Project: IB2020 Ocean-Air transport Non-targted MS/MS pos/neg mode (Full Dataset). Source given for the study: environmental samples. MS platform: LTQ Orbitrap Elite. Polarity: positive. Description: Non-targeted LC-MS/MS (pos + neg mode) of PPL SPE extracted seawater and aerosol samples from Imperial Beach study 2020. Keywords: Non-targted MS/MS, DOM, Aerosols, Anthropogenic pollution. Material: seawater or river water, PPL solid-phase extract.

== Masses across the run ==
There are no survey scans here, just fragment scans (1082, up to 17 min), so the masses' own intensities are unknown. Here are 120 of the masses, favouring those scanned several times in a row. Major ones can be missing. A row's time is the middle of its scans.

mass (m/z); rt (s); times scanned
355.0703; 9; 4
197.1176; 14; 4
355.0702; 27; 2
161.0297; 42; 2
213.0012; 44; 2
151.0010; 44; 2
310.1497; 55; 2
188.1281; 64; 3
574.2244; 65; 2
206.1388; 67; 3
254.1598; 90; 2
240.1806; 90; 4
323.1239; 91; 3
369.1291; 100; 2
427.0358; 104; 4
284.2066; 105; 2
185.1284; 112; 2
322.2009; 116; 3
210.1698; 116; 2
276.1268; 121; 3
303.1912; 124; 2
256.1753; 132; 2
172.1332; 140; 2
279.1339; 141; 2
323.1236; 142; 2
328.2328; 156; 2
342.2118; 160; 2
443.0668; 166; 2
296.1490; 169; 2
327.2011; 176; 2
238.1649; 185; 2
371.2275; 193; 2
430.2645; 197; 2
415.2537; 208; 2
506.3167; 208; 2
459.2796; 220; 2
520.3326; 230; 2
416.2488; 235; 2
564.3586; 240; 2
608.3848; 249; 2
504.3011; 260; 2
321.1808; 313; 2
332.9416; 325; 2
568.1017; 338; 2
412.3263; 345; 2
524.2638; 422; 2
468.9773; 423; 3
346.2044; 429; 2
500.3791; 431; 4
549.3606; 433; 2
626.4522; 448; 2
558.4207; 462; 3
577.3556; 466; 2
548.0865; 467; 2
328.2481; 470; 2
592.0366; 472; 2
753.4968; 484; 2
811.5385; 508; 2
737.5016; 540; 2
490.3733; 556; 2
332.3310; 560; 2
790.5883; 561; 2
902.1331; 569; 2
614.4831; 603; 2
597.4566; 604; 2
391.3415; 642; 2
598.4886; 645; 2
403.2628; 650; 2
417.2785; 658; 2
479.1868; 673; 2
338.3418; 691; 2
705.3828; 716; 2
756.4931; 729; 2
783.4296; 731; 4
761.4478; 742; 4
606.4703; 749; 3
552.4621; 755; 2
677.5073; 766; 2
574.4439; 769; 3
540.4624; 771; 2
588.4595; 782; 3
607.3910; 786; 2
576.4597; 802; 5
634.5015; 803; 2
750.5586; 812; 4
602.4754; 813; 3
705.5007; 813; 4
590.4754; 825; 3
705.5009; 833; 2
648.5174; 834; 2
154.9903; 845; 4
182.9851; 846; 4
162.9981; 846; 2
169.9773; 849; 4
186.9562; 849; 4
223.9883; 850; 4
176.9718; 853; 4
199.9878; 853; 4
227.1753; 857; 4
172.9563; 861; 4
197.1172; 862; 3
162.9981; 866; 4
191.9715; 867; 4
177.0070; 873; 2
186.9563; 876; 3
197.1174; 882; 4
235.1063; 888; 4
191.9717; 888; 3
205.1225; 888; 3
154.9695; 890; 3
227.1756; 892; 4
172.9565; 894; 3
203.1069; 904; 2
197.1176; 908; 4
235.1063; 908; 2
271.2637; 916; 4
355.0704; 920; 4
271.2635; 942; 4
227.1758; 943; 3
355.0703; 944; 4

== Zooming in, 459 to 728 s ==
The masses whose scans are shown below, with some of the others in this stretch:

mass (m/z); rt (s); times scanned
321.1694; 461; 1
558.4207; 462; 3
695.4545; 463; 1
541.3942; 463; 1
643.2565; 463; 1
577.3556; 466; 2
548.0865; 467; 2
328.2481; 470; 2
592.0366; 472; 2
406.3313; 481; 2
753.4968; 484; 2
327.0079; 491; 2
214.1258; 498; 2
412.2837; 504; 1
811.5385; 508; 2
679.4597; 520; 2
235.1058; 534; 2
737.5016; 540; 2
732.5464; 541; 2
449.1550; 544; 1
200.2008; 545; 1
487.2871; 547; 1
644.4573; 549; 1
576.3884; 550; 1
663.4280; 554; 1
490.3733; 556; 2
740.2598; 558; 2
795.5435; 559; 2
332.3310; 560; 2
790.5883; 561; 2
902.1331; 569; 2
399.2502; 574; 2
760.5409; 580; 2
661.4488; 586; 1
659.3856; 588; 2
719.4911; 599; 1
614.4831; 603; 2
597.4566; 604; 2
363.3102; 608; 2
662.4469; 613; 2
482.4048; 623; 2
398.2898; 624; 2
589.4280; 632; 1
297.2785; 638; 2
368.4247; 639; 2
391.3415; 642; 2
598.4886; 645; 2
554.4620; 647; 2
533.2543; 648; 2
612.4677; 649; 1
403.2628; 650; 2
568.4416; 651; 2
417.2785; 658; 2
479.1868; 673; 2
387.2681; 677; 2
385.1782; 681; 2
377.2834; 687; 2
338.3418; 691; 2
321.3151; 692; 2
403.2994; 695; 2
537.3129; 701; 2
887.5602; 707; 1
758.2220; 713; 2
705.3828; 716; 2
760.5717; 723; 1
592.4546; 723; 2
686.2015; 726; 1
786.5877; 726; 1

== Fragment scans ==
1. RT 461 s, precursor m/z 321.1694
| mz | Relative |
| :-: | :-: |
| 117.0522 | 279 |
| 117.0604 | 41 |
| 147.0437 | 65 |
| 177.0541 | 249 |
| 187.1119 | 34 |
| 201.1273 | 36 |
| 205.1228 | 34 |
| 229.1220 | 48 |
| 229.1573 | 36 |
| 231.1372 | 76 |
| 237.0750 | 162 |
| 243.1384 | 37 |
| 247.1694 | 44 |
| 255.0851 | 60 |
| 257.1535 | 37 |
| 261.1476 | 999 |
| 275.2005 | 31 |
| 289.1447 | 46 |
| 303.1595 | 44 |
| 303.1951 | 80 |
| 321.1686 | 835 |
Likely formula C18H24O5 ([M+H]+, ion C18H25O5+).
Annotated peaks: 147.0437: C9H7O2+ | 177.0541: C10H9O3+ | 229.1220: C15H17O2+ (loss of C3H8O3) | 231.1372: C15H19O2+ (loss of C3H6O3) | 237.0750: C12H13O5+ (loss of C6H12) | 261.1476: C16H21O3+ (loss of C2H4O2) | 321.1686: C18H25O5+ (precursor)

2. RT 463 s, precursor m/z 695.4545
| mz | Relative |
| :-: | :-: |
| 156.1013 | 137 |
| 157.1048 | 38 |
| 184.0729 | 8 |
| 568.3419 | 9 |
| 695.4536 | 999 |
Best ion formula, uncertain: C33H68NaO13+. Another ion of the same compound would help confirm this.

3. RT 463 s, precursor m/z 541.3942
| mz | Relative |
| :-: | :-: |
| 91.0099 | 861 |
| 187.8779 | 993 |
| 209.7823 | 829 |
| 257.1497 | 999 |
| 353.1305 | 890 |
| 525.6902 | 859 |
The ion is C27H57O10+. This scan alone may not settle the call.

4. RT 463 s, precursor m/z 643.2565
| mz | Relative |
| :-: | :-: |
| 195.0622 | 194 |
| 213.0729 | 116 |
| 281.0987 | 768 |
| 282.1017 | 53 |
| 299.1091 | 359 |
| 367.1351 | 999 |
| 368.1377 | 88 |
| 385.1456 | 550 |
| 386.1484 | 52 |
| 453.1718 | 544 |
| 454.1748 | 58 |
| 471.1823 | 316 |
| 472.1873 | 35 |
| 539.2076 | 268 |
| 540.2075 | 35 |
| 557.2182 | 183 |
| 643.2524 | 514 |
[M+Na]+ of C28H44O15, probably CC(O)CC(=O)OC(C)CC(=O)OC(C)CC(=O)OC(C)CC(=O)OC(C)CC(=O)OC(C)CC(=O)OC(C)CC(=O)O.
Annotated peaks: 195.0622: C8H12NaO4+ | 213.0729: C8H14NaO5+ | 281.0987: C12H18NaO6+ | 299.1091: C12H20NaO7+ | 367.1351: C16H24NaO8+ | 385.1456: C16H26NaO9+ | 453.1718: C20H30NaO10+ | 471.1823: C20H32NaO11+ | 539.2076: C24H36NaO12+ | 557.2182: C24H38NaO13+ (loss of C4H6O2) | 643.2524: C28H44NaO15+ (precursor)
Possible structures for C28H44O15 [M+Na]+ (probability): 0.80 CC(O)CC(=O)OC(C)CC(=O)OC(C)CC(=O)OC(C)CC(=O)OC(C)CC(=O)OC(C)CC(=O)OC(C)CC(=O)O | 0.20 something else

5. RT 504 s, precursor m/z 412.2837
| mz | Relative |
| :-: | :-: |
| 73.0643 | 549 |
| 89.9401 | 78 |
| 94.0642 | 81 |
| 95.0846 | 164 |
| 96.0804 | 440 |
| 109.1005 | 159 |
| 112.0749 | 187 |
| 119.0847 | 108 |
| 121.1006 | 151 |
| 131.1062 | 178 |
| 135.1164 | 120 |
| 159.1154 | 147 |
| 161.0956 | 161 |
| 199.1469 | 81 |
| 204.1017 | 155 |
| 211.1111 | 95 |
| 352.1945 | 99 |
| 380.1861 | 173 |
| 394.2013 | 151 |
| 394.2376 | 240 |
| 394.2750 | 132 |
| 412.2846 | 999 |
Best ion formula, uncertain: C26H38NO3+.
Annotated peaks: 73.0643: C4H9O+ | 94.0642: C6H8N+ | 95.0846: C7H11+ | 96.0804: C6H10N+ | 109.1005: C8H13+ | 112.0749: C6H10NO+ | 119.0847: C9H11+ | 121.1006: C9H13+ | 131.1062: C7H15O2+ | 135.1164: C10H15+ | 159.1154: C12H15+ | 161.0956: C11H13O+ | 199.1469: C15H19+ | 204.1017: C12H14NO2+ | 211.1111: C15H15O+ | 412.2846: C26H38NO3+ (precursor)
Possible structures for C26H37NO3 [M+H]+ (probability): 0.19 Dysolenticin J, CC1(C)C(O)CCC2(C)C3CCC4(C)C(C5=CC(=O)NC5=O)CCC4(C)C3=CCC12 | 0.81 something else

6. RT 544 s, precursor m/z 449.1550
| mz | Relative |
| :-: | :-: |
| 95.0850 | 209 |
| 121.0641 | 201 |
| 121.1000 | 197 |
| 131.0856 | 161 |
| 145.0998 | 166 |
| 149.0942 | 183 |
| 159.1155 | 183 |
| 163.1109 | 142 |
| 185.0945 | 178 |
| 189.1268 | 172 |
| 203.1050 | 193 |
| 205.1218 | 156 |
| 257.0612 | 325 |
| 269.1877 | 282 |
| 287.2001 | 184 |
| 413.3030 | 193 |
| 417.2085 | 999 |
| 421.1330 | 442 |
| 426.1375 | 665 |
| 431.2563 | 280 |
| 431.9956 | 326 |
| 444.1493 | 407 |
Small ions: 163.1109 C11H15O+, 121.0641 C8H9O+, 95.0850 C7H11+. No confident formula. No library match.

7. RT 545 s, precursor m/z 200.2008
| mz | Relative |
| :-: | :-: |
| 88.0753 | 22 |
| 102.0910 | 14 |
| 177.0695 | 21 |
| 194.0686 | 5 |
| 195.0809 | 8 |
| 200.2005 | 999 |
Likely formula C12H25NO ([M+H]+, ion C12H26NO+).
Annotated peaks: 88.0753: C4H10NO+ | 102.0910: C5H12NO+ (loss of C7H14) | 200.2005: C12H26NO+ (precursor)

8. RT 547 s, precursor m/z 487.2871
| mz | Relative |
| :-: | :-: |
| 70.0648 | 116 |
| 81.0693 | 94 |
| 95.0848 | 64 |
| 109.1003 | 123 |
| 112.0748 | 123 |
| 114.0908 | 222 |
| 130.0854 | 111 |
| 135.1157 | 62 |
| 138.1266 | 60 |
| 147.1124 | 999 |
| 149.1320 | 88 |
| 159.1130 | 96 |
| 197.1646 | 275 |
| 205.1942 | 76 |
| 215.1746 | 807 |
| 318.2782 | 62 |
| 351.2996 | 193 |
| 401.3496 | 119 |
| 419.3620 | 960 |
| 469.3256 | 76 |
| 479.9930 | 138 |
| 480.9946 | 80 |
Small ions: 149.1320 C11H17+, 147.1124 C6H15N2O2+, 130.0854 C6H12NO2+, 114.0908 C6H12NO+, 112.0748 C6H10NO+, 109.1003 C8H13+, 95.0848 C7H11+, 81.0693 C6H9+, 70.0648 C4H8N+. No confident formula. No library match.

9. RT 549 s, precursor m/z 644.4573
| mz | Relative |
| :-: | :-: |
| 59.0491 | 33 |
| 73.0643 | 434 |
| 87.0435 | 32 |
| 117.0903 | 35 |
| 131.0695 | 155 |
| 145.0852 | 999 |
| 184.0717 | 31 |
Likely formula C31H62O12 ([M+NH4]+, ion C31H66NO12+).
Annotated peaks: 73.0643: C4H9O+ | 131.0695: C6H11O3+ | 145.0852: C7H13O3+

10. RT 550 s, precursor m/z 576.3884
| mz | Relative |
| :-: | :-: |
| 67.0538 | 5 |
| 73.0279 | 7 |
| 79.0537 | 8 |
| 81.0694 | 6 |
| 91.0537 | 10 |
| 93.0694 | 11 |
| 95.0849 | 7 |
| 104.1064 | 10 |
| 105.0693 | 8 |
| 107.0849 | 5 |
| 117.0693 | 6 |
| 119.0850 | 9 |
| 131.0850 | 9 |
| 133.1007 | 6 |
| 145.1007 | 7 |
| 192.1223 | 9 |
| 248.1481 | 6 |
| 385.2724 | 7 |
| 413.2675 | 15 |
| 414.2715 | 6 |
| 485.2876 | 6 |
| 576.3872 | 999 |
Best ion formula, uncertain: C33H54NO7+.
Annotated peaks: 67.0538: C5H7+ | 73.0279: C3H5O2+ | 79.0537: C6H7+ | 81.0694: C6H9+ | 91.0537: C7H7+ | 93.0694: C7H9+ | 95.0849: C7H11+ | 104.1064: C5H14NO+ | 105.0693: C8H9+ | 107.0849: C8H11+ | 117.0693: C9H9+ | 119.0850: C9H11+ | 131.0850: C10H11+ | 133.1007: C10H13+ | 145.1007: C11H13+ | 192.1223: C8H18NO4+ | 248.1481: C11H22NO5+ | 385.2724: C25H37O3+ | 413.2675: C26H37O4+ | 576.3872: C33H54NO7+ (precursor)

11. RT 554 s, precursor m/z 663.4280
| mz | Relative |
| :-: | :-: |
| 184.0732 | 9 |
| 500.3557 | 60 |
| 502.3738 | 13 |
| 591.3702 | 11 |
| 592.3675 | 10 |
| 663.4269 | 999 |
Best ion formula, uncertain: C32H64NaO12+. Another ion of the same compound would help confirm this.

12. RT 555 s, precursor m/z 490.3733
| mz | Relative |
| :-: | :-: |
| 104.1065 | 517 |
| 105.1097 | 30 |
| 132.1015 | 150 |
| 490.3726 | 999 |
[M+H]+ of C26H51NO7; probably LDGCC 16:0, CCCCCCCCCCCCCCCC(=O)OCC(O)COC(OCC[N+](C)(C)C)C(=O)[O-] or a near isomer.
Annotated peaks: 104.1065: C5H14NO+ | 132.1015: C6H14NO2+ | 490.3726: C26H52NO7+ (precursor)

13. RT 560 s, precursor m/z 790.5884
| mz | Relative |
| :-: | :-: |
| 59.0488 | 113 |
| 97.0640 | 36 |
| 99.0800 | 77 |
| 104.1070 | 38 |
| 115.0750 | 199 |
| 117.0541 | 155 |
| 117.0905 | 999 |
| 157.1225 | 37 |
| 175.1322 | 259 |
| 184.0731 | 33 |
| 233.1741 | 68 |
[M+NH4]+ of C39H80O14, probably CC(O)COC(C)COC(C)COC(C)COC(C)COC(C)COC(C)COC(C)COC(C)COC(C)COC(C)COC(C)COC(C)CO. Likely class: Organooxygen compounds.
Annotated peaks: 59.0488: C3H7O+ | 99.0800: C6H11O+ | 115.0750: C6H11O2+ | 117.0541: C5H9O3+ | 117.0905: C6H13O2+ | 175.1322: C9H19O3+ | 233.1741: C12H25O4+
Possible structures for C39H80O14 [M+NH4]+ (probability): 0.73 CC(O)COC(C)COC(C)COC(C)COC(C)COC(C)COC(C)COC(C)COC(C)COC(C)COC(C)COC(C)COC(C)CO | 0.27 something else

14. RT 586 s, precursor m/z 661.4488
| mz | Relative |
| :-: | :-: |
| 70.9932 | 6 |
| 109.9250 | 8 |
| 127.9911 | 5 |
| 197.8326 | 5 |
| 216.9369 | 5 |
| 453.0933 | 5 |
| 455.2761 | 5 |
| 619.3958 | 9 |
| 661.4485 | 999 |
Best ion formula, uncertain: C35H65O11+. This scan alone may not settle the call.

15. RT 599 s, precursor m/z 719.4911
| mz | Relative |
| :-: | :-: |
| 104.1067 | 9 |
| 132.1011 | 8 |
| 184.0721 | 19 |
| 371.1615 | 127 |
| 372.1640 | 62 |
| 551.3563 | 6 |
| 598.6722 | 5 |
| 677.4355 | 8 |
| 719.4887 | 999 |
Small ions: 132.1011 C6H14NO2+, 104.1067 C5H14NO+. No confident formula. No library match.

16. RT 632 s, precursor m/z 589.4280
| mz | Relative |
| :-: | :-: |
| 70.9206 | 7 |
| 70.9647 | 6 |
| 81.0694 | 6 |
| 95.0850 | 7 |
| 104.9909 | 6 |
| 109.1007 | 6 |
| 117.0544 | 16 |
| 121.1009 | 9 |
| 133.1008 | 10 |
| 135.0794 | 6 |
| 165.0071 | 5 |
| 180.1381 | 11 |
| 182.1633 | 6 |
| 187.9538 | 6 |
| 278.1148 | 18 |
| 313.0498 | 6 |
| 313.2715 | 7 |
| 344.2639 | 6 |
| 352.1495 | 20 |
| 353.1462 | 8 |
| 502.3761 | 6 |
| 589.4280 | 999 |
The ion is C30H62NaO9+. Another ion of the same compound would help confirm this.

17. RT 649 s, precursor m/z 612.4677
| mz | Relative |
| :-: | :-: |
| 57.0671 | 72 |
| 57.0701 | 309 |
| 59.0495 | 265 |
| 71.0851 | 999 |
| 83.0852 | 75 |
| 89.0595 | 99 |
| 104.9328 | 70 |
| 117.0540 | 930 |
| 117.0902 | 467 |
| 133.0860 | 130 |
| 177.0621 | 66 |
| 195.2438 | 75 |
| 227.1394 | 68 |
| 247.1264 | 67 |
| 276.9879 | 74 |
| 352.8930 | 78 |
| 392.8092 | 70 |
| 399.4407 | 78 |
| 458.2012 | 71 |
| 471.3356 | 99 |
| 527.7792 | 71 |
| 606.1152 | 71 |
Likely formula C31H62O10 ([M+NH4]+, ion C31H66NO10+).
Annotated peaks: 57.0701: C4H9+ | 59.0495: C3H7O+ | 71.0851: C5H11+ | 83.0852: C6H11+ | 89.0595: C4H9O2+ | 117.0540: C5H9O3+ | 117.0902: C6H13O2+ | 133.0860: C6H13O3+

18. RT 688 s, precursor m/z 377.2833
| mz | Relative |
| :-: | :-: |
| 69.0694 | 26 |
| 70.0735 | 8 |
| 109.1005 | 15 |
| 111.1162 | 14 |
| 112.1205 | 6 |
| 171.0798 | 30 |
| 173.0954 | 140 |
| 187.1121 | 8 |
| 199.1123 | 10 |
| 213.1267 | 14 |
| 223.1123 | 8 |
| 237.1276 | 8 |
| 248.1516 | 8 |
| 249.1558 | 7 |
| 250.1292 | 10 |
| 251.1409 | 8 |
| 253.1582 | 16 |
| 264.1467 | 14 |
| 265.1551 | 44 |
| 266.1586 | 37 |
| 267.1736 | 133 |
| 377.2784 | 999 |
Small ions: 111.1162 C8H15+, 109.1005 C8H13+, 69.0694 C5H9+. No confident formula. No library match.

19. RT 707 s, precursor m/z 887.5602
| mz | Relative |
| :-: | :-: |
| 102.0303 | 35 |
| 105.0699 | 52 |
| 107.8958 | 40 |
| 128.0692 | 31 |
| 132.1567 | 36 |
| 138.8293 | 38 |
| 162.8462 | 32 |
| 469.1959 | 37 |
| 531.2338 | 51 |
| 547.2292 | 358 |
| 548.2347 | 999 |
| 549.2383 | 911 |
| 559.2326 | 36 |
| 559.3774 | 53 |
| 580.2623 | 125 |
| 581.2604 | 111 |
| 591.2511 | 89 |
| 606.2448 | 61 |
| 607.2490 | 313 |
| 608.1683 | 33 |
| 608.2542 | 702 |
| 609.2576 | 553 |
Best ion formula, uncertain: C55H73N4O6+. The selected precursor is its M+2 isotope peak.

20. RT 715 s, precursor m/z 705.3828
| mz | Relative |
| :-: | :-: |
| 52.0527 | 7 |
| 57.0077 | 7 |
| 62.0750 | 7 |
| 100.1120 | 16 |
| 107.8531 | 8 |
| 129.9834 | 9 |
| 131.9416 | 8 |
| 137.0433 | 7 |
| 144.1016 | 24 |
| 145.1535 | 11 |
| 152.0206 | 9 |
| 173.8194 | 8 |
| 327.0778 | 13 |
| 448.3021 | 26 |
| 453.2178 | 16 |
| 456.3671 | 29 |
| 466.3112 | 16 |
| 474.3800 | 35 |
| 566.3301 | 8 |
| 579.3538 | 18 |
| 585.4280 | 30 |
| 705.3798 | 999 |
Small ions: 144.1016 C7H14NO2+, 100.1120 C6H14N+. No confident formula. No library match.

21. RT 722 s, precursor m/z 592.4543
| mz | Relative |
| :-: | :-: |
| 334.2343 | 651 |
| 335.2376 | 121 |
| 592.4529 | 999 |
Likely formula C33H63NO6 ([M+Na]+, ion C33H63NNaO6+). Likely class: Carboxylic acids and derivatives.
Annotated peaks: 334.2343: C18H33NNaO3+ | 592.4529: C33H63NNaO6+ (precursor)
Possible structures for C33H63NO6 [M+Na]+ (probability): 0.12 CC(C)CCCCCCCCCCC(CC(=O)NCC(=O)O)OC(=O)CC(O)CCCCCCCCCC(C)C (in silico) | 0.05 COC(=O)CNC(=O)CC(CCCCCCCCCC(C)C)OC(=O)CC(O)CCCCCCCCCC(C)C (in silico) | 0.83 something else

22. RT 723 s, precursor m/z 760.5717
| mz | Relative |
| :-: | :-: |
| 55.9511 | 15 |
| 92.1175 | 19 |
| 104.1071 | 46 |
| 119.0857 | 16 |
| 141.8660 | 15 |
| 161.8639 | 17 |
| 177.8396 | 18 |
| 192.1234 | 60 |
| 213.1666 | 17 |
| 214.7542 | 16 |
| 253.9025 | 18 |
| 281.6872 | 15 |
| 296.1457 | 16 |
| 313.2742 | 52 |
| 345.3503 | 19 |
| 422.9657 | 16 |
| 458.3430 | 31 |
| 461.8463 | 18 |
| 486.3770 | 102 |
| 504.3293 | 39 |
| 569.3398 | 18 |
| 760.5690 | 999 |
Best ion formula, uncertain: C45H78NO8+. This scan alone may not settle the call.

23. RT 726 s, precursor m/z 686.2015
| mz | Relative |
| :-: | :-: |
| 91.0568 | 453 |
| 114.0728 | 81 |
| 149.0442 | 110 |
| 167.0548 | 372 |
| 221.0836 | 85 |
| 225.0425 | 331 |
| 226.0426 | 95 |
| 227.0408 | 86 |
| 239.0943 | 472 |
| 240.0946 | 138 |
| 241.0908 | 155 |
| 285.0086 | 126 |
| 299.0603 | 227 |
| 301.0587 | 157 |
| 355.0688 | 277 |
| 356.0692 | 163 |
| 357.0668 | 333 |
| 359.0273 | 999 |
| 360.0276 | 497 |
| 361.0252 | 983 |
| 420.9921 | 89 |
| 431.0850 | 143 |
Small ions: 149.0442 C5H9O5+. No confident formula. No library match.

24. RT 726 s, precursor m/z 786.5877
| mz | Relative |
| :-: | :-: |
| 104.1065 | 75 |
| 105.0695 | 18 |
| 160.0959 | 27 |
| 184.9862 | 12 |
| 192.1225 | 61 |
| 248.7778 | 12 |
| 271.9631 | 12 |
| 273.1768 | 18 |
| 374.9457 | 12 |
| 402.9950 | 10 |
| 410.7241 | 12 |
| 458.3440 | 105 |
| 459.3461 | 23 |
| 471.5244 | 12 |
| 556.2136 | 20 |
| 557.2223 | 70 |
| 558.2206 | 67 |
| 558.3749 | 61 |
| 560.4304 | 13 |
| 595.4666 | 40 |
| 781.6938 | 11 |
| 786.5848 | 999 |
The ion is C47H80NO8+. This scan alone may not settle the call.

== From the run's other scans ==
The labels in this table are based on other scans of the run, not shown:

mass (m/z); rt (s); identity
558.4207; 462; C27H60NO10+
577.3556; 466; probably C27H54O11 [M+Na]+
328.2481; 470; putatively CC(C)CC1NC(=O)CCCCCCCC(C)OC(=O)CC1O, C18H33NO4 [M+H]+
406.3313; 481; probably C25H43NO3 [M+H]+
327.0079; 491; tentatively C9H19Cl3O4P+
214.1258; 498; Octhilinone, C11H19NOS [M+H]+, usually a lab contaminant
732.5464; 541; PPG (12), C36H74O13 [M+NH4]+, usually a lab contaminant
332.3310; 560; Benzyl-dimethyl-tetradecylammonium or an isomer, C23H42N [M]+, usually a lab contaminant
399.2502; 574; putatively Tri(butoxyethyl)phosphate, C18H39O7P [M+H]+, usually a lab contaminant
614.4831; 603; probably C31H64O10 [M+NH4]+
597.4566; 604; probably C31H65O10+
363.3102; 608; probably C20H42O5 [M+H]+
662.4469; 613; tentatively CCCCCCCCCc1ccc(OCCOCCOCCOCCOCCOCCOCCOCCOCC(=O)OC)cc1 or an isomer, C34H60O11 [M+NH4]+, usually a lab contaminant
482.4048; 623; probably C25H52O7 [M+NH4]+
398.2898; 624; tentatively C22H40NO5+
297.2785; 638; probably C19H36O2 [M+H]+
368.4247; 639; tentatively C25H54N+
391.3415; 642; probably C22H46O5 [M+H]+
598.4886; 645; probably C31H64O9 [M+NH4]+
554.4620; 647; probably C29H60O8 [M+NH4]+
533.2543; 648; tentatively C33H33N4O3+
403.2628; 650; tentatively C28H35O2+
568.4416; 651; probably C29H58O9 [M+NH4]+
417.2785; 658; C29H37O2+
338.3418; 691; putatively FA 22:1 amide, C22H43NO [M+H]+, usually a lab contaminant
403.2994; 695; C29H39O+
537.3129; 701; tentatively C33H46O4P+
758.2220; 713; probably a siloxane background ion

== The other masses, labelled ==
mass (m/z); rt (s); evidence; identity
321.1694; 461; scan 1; probably C18H24O5 [M+H]+
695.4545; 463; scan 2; tentatively C33H68NaO13+
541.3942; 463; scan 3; probably C27H57O10+
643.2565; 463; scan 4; likely CC(O)CC(=O)OC(C)CC(=O)OC(C)CC(=O)OC(C)CC(=O)OC(C)CC(=O)OC(C)CC(=O)OC(C)CC(=O)O, C28H44O15 [M+Na]+, usually a lab contaminant
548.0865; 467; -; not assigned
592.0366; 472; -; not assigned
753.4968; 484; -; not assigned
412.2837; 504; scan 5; tentatively C26H38NO3+
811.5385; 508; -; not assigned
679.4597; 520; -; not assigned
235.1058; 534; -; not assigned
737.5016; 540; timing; probably [M+Na]+ of the molecule that gives 732.5464 (PPG (12)), usually a lab contaminant
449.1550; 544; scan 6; not assigned
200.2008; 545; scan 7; probably C12H25NO [M+H]+
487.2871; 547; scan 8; not assigned
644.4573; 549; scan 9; probably C31H62O12 [M+NH4]+
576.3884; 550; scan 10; tentatively C33H54NO7+
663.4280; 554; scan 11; tentatively C32H64NaO12+
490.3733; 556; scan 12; likely LDGCC 16:0 or an isomer, C26H51NO7 [M+H]+
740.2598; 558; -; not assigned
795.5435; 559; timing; probably [M+Na]+ of the molecule that gives 790.5883 (C39H80O14), usually a lab contaminant
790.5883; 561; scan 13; likely CC(O)COC(C)COC(C)COC(C)COC(C)COC(C)COC(C)COC(C)COC(C)COC(C)COC(C)COC(C)COC(C)CO, C39H80O14 [M+NH4]+, usually a lab contaminant
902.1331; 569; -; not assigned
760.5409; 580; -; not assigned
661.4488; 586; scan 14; tentatively C35H65O11+
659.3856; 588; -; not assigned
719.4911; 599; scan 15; not assigned
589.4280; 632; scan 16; probably C30H62NaO9+
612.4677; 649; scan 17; probably C31H62O10 [M+NH4]+
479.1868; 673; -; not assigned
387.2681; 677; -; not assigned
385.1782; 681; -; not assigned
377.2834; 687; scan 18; not assigned
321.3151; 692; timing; probably [M+H-NH3]+ of the molecule that gives 338.3418 (putatively FA 22:1 amide), usually a lab contaminant
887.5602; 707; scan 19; perhaps an isotope peak of C55H73N4O6+
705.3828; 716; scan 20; not assigned
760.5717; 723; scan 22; tentatively C45H78NO8+
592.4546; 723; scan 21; probably C33H63NO6 [M+Na]+
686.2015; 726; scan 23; not assigned
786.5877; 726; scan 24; probably C47H80NO8+

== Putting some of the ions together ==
- At 541 s, 2 masses probably come from one molecule, PPG (12) (C36H74O13), usually a lab contaminant: 732.5464 [M+NH4]+ and 737.5016 [M+Na]+.
- At 561 s, 2 masses probably come from one molecule, likely CC(O)COC(C)COC(C)COC(C)COC(C)COC(C)COC(C)COC(C)COC(C)COC(C)COC(C)COC(C)COC(C)CO (C39H80O14), usually a lab contaminant: 790.5883 [M+NH4]+ and 795.5435 [M+Na]+.
- At 691 s, 2 masses probably come from one molecule, putatively FA 22:1 amide (C22H43NO), usually a lab contaminant: 338.3418 [M+H]+ and 321.3151 [M+H-NH3]+.